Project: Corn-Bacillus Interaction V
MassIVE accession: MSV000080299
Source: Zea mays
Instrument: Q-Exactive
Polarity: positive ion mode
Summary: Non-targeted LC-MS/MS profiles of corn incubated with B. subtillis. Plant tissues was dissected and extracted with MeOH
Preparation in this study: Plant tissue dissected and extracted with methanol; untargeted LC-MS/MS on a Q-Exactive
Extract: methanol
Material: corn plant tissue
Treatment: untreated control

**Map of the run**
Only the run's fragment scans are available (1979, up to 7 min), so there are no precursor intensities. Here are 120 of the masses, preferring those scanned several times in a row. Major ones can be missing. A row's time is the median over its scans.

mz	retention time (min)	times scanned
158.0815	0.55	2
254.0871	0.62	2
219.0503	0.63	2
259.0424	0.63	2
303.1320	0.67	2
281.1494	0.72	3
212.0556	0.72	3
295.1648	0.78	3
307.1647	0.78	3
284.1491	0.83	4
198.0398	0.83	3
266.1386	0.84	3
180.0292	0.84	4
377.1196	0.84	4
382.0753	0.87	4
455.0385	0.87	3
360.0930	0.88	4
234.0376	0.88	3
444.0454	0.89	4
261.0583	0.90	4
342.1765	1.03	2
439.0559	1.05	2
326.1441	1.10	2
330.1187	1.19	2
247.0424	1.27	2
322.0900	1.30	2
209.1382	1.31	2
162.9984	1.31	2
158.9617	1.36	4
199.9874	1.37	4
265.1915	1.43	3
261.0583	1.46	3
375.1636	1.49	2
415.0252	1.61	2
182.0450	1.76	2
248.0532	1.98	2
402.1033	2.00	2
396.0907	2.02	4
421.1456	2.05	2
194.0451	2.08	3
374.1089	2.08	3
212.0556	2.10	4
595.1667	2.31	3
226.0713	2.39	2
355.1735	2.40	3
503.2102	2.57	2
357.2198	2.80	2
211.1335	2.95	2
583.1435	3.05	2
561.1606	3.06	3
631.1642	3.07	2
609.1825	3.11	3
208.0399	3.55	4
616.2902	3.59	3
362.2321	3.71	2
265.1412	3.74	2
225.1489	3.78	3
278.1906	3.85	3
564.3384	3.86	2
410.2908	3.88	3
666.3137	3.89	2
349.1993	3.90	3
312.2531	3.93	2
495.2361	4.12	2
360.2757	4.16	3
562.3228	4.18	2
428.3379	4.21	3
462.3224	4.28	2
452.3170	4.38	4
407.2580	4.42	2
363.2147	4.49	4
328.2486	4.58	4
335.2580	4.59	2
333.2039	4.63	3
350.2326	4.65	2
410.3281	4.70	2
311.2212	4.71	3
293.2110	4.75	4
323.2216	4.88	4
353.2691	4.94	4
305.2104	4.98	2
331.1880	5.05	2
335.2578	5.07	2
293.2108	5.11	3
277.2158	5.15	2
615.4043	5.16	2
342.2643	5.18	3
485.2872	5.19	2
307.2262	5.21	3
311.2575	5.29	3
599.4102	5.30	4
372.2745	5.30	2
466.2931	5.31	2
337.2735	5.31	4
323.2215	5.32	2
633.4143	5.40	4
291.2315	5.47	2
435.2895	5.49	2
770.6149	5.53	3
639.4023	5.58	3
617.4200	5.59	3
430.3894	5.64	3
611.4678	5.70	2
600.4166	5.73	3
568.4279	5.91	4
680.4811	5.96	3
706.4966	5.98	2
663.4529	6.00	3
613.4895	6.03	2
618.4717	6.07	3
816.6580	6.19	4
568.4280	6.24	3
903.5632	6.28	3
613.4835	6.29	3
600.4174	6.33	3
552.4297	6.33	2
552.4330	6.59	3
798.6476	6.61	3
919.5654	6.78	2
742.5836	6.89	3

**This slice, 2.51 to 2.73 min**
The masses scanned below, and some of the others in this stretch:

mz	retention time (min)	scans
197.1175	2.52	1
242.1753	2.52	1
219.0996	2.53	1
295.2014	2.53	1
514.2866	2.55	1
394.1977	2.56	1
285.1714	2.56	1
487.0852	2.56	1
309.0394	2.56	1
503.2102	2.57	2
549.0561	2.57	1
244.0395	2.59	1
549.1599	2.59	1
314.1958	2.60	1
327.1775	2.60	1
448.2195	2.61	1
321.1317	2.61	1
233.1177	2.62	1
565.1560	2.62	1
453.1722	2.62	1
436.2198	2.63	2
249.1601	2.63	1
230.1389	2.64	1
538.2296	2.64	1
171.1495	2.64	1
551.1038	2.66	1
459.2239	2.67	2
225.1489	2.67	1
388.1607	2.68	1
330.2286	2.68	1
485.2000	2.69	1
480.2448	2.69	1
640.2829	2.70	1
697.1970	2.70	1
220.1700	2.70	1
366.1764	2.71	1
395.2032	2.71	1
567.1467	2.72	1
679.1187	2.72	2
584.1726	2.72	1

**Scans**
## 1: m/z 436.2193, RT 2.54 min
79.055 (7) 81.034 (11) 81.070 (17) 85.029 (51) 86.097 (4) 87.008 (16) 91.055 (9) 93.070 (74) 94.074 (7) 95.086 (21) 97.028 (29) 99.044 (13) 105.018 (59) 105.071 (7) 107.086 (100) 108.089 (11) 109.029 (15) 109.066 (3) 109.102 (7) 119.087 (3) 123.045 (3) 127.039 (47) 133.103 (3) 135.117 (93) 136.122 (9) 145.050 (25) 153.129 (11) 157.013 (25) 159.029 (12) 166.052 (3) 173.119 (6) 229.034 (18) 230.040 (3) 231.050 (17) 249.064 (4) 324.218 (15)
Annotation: Ion C19H34NO10+, likely [M+NH4]+ of C19H30O10; structure open. Confidence 0.98.
Candidates for C19H30O10 [M+NH4]+, with the chance of each:
- CC(C)C1=CC(OC2OC(COC(=O)CC(=O)O)C(O)C(O)C2O)C(C)(O)CC1: 11%
- CC(C)C1=C(OC2OC(COC(=O)CC(=O)O)C(O)C(O)C2O)CC(C)(O)CC1: 4%
- other: 85%
Peak formulas, by exact mass:
- m/z 79.055 C6H7+
- m/z 81.034 C5H5O+
- m/z 81.070 C6H9+
- m/z 85.029 C4H5O2+
- m/z 87.008 C3H3O3+
- m/z 91.055 C7H7+
- m/z 93.070 C7H9+
- m/z 95.086 C7H11+
- m/z 97.028 C5H5O2+
- m/z 99.044 C5H7O2+
- m/z 105.018 C3H5O4+
- m/z 107.086 C8H11+
- m/z 109.029 C6H5O2+
- m/z 127.039 C6H7O3+
- m/z 135.117 C10H15+
- m/z 145.050 C6H9O4+
- m/z 157.013 C6H5O5+
- m/z 159.029 C6H7O5+
- m/z 229.034 C9H9O7+
- m/z 231.050 C9H11O7+
- m/z 324.218 C18H30NO4+ (loss of CH4O6)

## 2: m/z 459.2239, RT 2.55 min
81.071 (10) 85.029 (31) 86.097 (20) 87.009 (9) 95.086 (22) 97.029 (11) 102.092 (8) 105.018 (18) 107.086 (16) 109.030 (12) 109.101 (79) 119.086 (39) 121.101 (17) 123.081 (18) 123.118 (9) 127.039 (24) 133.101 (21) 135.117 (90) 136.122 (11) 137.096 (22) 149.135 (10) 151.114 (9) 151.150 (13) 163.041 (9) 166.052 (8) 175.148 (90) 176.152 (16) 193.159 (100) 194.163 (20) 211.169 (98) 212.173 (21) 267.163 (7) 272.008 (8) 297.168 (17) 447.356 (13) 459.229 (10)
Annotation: Ranked ion formulas (unconfirmed): C23H31N4O6+ 0.24. Losses from the precursor: C12H20O10 to 135.117. By mass alone: 135.117 C10H15+, 133.101 C10H13+, 119.086 C9H11+, 109.101 C8H13+, 107.086 C8H11+, 105.018 C3H5O4+, 102.092 C5H12NO+, 97.029 C5H5O2+, 95.086 C7H11+, 87.009 C3H3O3+, 86.097 C5H12N+, 85.029 C4H5O2+, 81.071 C6H9+.

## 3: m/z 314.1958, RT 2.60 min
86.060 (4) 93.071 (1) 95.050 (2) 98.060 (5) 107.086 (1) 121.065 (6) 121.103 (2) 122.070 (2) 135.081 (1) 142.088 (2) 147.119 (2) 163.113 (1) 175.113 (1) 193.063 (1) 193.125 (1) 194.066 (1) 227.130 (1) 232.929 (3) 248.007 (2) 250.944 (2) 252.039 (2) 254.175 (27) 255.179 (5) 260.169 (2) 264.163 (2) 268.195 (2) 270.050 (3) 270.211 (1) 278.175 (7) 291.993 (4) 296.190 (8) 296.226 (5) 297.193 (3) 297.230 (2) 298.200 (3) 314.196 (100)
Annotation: Best ion formula, uncertain: C16H28NO5+. This scan alone may not settle the call. Confidence 0.74.
Peak formulas, by exact mass:
- m/z 86.060 C4H8NO+
- m/z 95.050 C6H7O+
- m/z 98.060 C5H8NO+
- m/z 121.065 C8H9O+ (loss of C8H19NO4)
- m/z 135.081 C9H11O+ (loss of C7H17NO4)
- m/z 254.175 C14H24NO3+ (loss of C2H4O2)
- m/z 278.175 C16H24NO3+ (loss of 2 H2O)
- m/z 314.196 C16H28NO5+ precursor

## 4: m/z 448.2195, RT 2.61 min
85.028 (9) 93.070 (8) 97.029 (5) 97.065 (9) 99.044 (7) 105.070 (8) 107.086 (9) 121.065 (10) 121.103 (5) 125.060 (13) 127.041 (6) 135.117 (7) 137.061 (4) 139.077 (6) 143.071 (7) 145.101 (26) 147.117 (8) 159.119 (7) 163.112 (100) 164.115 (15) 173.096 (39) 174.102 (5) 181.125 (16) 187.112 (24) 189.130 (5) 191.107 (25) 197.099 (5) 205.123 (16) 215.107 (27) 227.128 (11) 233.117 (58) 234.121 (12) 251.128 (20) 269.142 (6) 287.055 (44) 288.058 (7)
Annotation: Ion C20H34NO10+, likely [M+NH4]+ of C20H30O10; structure open. Confidence 0.96.
Candidates for C20H30O10 [M+NH4]+, with the chance of each:
- CC(C=CC(=O)O)=CC=CCC(OC1OC(CO)C(O)C(O)C1O)C(C)CC(=O)O: 41%
- other: 59%
Peak formulas, by exact mass:
- m/z 85.028 C4H5O2+
- m/z 93.070 C7H9+
- m/z 97.029 C5H5O2+
- m/z 97.065 C6H9O+
- m/z 99.044 C5H7O2+
- m/z 105.070 C8H9+
- m/z 107.086 C8H11+
- m/z 121.065 C8H9O+
- m/z 125.060 C7H9O2+
- m/z 135.117 C10H15+
- m/z 143.071 C7H11O3+
- m/z 145.101 C11H13+
- m/z 147.117 C11H15+
- m/z 163.112 C11H15O+
- m/z 173.096 C12H13O+
- m/z 187.112 C13H15O+
- m/z 191.107 C12H15O2+
- m/z 205.123 C13H17O2+
- m/z 215.107 C14H15O2+
- m/z 227.128 C12H19O4+
- m/z 233.117 C14H17O3+
- m/z 251.128 C14H19O4+ (loss of C6H15NO6)

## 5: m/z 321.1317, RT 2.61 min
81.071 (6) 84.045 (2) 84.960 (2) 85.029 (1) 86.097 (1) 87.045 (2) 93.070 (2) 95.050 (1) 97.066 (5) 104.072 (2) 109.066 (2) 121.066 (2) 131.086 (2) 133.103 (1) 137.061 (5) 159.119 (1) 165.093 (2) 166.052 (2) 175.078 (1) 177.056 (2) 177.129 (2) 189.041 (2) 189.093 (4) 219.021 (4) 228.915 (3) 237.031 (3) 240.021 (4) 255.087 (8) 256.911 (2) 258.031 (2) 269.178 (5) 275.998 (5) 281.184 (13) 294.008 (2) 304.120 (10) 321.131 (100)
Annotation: Likely calcium adduct ion: CaC9H26N2O6Na+. Confidence 0.50.

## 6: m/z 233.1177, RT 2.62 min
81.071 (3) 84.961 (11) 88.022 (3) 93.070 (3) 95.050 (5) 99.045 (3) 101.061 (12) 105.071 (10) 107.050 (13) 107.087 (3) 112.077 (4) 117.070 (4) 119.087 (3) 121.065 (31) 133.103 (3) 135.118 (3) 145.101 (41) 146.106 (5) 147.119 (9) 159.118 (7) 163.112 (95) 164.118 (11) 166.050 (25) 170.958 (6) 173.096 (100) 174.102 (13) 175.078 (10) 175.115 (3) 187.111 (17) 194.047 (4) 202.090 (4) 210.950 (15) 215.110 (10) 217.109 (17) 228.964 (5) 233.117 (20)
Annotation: Best ion formula, uncertain: C14H17O3+. May be an in-source fragment. Confidence 0.80.
Peak formulas, by exact mass:
- m/z 95.050 C6H7O+ (loss of C8H10O2)
- m/z 107.050 C7H7O+ (loss of C7H10O2)
- m/z 121.065 C8H9O+ (loss of C6H8O2)
- m/z 145.101 C11H13+ (loss of C3H4O3)
- m/z 159.118 C12H15+ (loss of C2H2O3)
- m/z 163.112 C11H15O+ (loss of C3H2O2)
- m/z 173.096 C12H13O+ (loss of C2H4O2)
- m/z 187.111 C13H15O+ (loss of CH2O2)
- m/z 233.117 C14H17O3+ precursor

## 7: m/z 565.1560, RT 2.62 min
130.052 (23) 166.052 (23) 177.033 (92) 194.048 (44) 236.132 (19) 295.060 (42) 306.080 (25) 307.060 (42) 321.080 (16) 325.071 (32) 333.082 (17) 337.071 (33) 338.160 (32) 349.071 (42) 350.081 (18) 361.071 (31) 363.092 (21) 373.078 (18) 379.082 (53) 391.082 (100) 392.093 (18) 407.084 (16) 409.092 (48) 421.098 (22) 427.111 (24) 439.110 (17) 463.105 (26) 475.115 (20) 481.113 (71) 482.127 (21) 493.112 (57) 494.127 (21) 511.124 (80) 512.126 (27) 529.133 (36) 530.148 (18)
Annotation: Ion formula C26H29O14+; adduct and structure open. Confidence 1.00.
Peak formulas, by exact mass:
- m/z 295.060 C17H11O5+
- m/z 307.060 C18H11O5+
- m/z 325.071 C18H13O6+
- m/z 333.082 C13H17O10+
- m/z 337.071 C19H13O6+
- m/z 363.092 C14H19O11+
- m/z 373.078 C15H17O11+ (loss of C11H12O3)
- m/z 407.084 C15H19O13+ (loss of C11H10O)
- m/z 421.098 C16H21O13+ (loss of C10H8O)
- m/z 427.111 C15H23O14+ (loss of C11H6)
- m/z 439.110 C16H23O14+ (loss of C10H6)
- m/z 463.105 C25H19O9+
- m/z 481.113 C25H21O10+
- m/z 493.112 C26H21O10+
- m/z 511.124 C26H23O11+ (loss of 3 H2O)
- m/z 529.133 C26H25O12+ (loss of 2 H2O)

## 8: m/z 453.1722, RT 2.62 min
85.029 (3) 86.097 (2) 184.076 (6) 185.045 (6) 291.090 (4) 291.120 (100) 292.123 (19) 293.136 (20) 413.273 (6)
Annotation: Elutes with scan 4, and together they fit one molecule, C20H30O10, as [M+NH4]+ there and [M+Na]+ here. The ion is then C20H30NaO10+.
Peak formulas, by exact mass:
- m/z 185.045 C8H9O5+
- m/z 291.120 C14H20NaO5+ (loss of C6H10O5)
- m/z 293.136 C14H22NaO5+ (loss of C6H8O5)

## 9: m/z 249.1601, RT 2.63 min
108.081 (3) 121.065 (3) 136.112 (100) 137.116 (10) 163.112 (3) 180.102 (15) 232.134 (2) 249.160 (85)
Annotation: Best ion formula, uncertain: C14H21N2O2+. Another ion of the same compound would help confirm this. Confidence 0.74.
Peak formulas, by exact mass:
- m/z 136.112 C9H14N+ (loss of C5H7NO2)
- m/z 180.102 C10H14NO2+ (loss of C4H7N)
- m/z 249.160 C14H21N2O2+ precursor

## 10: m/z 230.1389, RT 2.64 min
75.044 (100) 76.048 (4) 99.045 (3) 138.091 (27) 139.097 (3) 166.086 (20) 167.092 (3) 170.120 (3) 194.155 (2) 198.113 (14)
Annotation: Ion C11H20NO4+, likely [M+H]+ of C11H19NO4; structure open. Confidence 0.76.
Peak formulas, by exact mass:
- m/z 75.044 C3H7O2+ (loss of C8H13NO2)
- m/z 138.091 C8H12NO+ (loss of C3H8O3)
- m/z 166.086 C9H12NO2+
- m/z 198.113 C10H16NO3+ (loss of CH4O)

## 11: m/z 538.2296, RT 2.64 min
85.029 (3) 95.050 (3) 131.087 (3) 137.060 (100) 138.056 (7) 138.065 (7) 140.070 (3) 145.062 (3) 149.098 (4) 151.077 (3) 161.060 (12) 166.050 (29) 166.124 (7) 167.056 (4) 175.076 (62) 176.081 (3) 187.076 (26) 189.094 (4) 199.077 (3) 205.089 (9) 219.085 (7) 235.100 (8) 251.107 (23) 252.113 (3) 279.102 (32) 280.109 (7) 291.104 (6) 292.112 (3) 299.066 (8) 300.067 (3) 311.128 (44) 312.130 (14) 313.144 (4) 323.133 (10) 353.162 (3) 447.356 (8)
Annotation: Ion formula C26H36NO11+; adduct and structure open. Confidence 1.00. Class: 2-arylbenzofuran flavonoids.
Peak formulas, by exact mass:
- m/z 137.060 C8H9O2+
- m/z 161.060 C10H9O2+
- m/z 166.050 C8H8NO3+
- m/z 175.076 C11H11O2+
- m/z 187.076 C12H11O2+
- m/z 251.107 C17H15O2+
- m/z 279.102 C18H15O3+
- m/z 311.128 C19H19O4+
- m/z 323.133 C13H23O9+

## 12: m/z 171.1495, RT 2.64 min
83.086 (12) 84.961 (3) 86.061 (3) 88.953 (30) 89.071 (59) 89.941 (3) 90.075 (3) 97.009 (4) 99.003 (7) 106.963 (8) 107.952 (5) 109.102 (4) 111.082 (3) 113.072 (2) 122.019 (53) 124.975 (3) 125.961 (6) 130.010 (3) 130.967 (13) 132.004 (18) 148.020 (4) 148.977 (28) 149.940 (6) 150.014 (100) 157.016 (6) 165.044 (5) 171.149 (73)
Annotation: Best ion formula, uncertain: C9H19N2O+. The call may need more than this one scan. Some main peaks are unassigned, so the spectrum may be mixed.

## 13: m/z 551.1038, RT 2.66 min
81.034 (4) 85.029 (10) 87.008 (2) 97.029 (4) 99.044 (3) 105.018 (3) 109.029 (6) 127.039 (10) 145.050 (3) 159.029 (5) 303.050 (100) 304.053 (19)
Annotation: Ion C24H23O15+, likely [M+H]+ of C24H22O15; structure open. Confidence 0.97. Class: Flavonoids.
Peak formulas, by exact mass:
- m/z 85.029 C4H5O2+
- m/z 109.029 C6H5O2+
- m/z 127.039 C6H7O3+
- m/z 159.029 C6H7O5+
- m/z 303.050 C15H11O7+

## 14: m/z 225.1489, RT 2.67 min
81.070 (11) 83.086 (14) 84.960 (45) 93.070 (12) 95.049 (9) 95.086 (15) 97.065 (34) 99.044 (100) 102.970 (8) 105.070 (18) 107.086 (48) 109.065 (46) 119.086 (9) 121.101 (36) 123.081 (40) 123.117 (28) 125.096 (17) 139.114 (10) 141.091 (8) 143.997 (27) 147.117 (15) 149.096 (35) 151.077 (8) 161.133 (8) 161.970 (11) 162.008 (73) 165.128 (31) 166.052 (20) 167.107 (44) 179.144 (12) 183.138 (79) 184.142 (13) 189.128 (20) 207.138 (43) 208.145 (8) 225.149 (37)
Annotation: Ion C13H21O3+, likely [M+H]+ of C13H20O3; structure open. Confidence 0.93.
Peak formulas, by exact mass:
- m/z 81.070 C6H9+ (loss of C7H12O3)
- m/z 83.086 C6H11+ (loss of C7H10O3)
- m/z 93.070 C7H9+ (loss of C6H12O3)
- m/z 95.049 C6H7O+ (loss of C7H14O2)
- m/z 95.086 C7H11+ (loss of C6H10O3)
- m/z 97.065 C6H9O+ (loss of C7H12O2)
- m/z 99.044 C5H7O2+ (loss of C8H14O)
- m/z 105.070 C8H9+ (loss of C5H12O3)
- m/z 107.086 C8H11+ (loss of C5H10O3)
- m/z 109.065 C7H9O+ (loss of C6H12O2)
- m/z 119.086 C9H11+ (loss of C4H10O3)
- m/z 123.081 C8H11O+ (loss of C5H10O2)
- m/z 123.117 C9H15+ (loss of C4H6O3)
- m/z 125.096 C8H13O+ (loss of C5H8O2)
- m/z 141.091 C8H13O2+ (loss of C5H8O)
- m/z 147.117 C11H15+ (loss of C2H6O3)
- m/z 149.096 C10H13O+ (loss of C3H8O2)
- m/z 161.133 C12H17+ (loss of CH2O2 + H2O)
- m/z 165.128 C11H17O+ (loss of C2H4O2)
- m/z 167.107 C10H15O2+ (loss of C3H6O)
- m/z 179.144 C12H19O+ (loss of CH2O2)
- m/z 183.138 C11H19O2+ (loss of C2H2O)
- m/z 189.128 C13H17O+ (loss of 2 H2O)
- m/z 207.138 C13H19O2+ (loss of H2O)
- m/z 225.149 C13H21O3+ precursor

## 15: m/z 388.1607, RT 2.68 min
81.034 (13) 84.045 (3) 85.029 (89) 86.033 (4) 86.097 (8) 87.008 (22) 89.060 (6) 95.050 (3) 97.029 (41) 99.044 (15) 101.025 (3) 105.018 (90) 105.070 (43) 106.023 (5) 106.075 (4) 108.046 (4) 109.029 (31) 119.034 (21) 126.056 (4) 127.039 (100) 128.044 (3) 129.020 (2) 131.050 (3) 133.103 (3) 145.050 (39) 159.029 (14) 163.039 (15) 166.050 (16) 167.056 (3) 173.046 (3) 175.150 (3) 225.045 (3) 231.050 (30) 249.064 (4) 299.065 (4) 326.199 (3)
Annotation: Ion C17H26NO9+, likely [M+NH4]+ of C17H22O9; structure open. Confidence 0.97.
Candidates for C17H22O9 [M+NH4]+, with the chance of each:
- O=C(O)CC(=O)OCC1OC(OCCc2ccccc2)C(O)C(O)C1O (in silico): 15%
- other: 85%
Peak formulas, by exact mass:
- m/z 81.034 C5H5O+
- m/z 85.029 C4H5O2+
- m/z 87.008 C3H3O3+
- m/z 89.060 C4H9O2+
- m/z 97.029 C5H5O2+
- m/z 99.044 C5H7O2+
- m/z 105.018 C3H5O4+
- m/z 105.070 C8H9+
- m/z 109.029 C6H5O2+
- m/z 119.034 C4H7O4+
- m/z 127.039 C6H7O3+
- m/z 145.050 C6H9O4+
- m/z 159.029 C6H7O5+
- m/z 163.039 C9H7O3+
- m/z 166.050 C8H8NO3+
- m/z 231.050 C9H11O7+ (loss of C8H15NO2)

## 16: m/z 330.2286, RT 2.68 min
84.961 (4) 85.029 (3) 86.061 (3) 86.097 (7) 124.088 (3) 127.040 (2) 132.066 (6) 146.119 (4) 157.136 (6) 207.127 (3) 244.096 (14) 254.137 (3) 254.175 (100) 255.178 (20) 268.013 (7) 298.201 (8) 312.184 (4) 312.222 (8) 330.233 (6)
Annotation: Best ion formula, uncertain: C17H32NO5+. This scan alone may not settle the call. Confidence 0.74.
Peak formulas, by exact mass:
- m/z 254.175 C14H24NO3+ (loss of C3H8O2)
- m/z 298.201 C16H28NO4+ (loss of CH4O)

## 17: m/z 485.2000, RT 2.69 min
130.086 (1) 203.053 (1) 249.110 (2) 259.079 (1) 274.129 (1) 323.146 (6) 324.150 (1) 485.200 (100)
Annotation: Ion C21H34NaO11+, likely [M+Na]+ of C21H34O11; structure open. Confidence 0.98.
Peak formulas, by exact mass:
- m/z 203.053 C6H12NaO6+
- m/z 249.110 C12H18NaO4+
- m/z 259.079 C9H16NaO7+
- m/z 323.146 C15H24NaO6+ (loss of C6H10O5)
- m/z 485.200 C21H34NaO11+ precursor

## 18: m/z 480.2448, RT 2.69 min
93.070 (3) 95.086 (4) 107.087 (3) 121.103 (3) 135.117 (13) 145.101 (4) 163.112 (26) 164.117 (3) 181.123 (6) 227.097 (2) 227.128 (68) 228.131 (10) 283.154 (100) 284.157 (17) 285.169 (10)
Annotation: Comes out with scan 17, and the two masses fit one molecule, C21H34O11, as [M+Na]+ there and [M+NH4]+ here. So this ion is probably C21H38NO11+.
Peak formulas, by exact mass:
- m/z 95.086 C7H11+
- m/z 135.117 C10H15+
- m/z 145.101 C11H13+
- m/z 163.112 C11H15O+
- m/z 181.123 C11H17O2+
- m/z 227.128 C12H19O4+
- m/z 283.154 C15H23O5+ (loss of C6H15NO6)
- m/z 285.169 C15H25O5+ (loss of C6H13NO6)

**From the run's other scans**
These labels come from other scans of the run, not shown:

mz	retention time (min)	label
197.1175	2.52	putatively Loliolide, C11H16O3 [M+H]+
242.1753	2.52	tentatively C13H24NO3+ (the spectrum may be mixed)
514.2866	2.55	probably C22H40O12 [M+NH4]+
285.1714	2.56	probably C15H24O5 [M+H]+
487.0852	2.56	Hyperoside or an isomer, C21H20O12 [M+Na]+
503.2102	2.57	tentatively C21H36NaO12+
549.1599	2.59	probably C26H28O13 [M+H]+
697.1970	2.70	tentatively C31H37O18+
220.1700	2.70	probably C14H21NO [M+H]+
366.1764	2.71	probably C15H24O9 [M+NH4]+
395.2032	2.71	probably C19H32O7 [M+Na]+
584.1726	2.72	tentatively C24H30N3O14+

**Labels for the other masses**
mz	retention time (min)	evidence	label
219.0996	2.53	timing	probably [M+Na]+ of the molecule that gives 197.1175 (putatively Loliolide)
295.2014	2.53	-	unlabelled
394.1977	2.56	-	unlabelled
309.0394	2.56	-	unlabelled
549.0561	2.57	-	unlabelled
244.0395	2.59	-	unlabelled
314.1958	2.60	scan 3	tentatively C16H28NO5+
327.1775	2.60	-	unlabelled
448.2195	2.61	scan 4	probably C20H30O10 [M+NH4]+
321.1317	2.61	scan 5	probably a calcium adduct ion
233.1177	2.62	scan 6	tentatively C14H17O3+
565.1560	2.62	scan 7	C26H29O14+
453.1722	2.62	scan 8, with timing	probably [M+Na]+ of the molecule that gives 448.2195 (C20H30O10)
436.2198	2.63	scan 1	probably C19H30O10 [M+NH4]+
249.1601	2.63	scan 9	tentatively C14H21N2O2+
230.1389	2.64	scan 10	probably C11H19NO4 [M+H]+
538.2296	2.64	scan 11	C26H36NO11+
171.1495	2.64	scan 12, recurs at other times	tentatively C9H19N2O+ (the spectrum may be mixed) (perhaps background, or a peak's tail)
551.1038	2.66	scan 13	probably C24H22O15 [M+H]+
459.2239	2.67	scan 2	unlabelled
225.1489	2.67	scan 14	probably C13H20O3 [M+H]+
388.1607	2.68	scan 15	probably C17H22O9 [M+NH4]+
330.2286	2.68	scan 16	tentatively C17H32NO5+
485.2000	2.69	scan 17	probably C21H34O11 [M+Na]+
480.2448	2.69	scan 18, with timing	probably [M+NH4]+ of the molecule that gives 485.2000 (C21H34O11)
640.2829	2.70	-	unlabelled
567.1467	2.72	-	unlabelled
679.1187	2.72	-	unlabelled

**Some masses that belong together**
- At 2.52 min, 2 masses probably come from one molecule, putatively Loliolide (C11H16O3): 197.1175 [M+H]+ and 219.0996 [M+Na]+.
- At 2.61 min, 2 masses probably come from one molecule, C20H30O10: 448.2195 [M+NH4]+ and 453.1722 [M+Na]+.
- At 2.69 min, 2 masses probably come from one molecule, C21H34O11: 485.2000 [M+Na]+ and 480.2448 [M+NH4]+.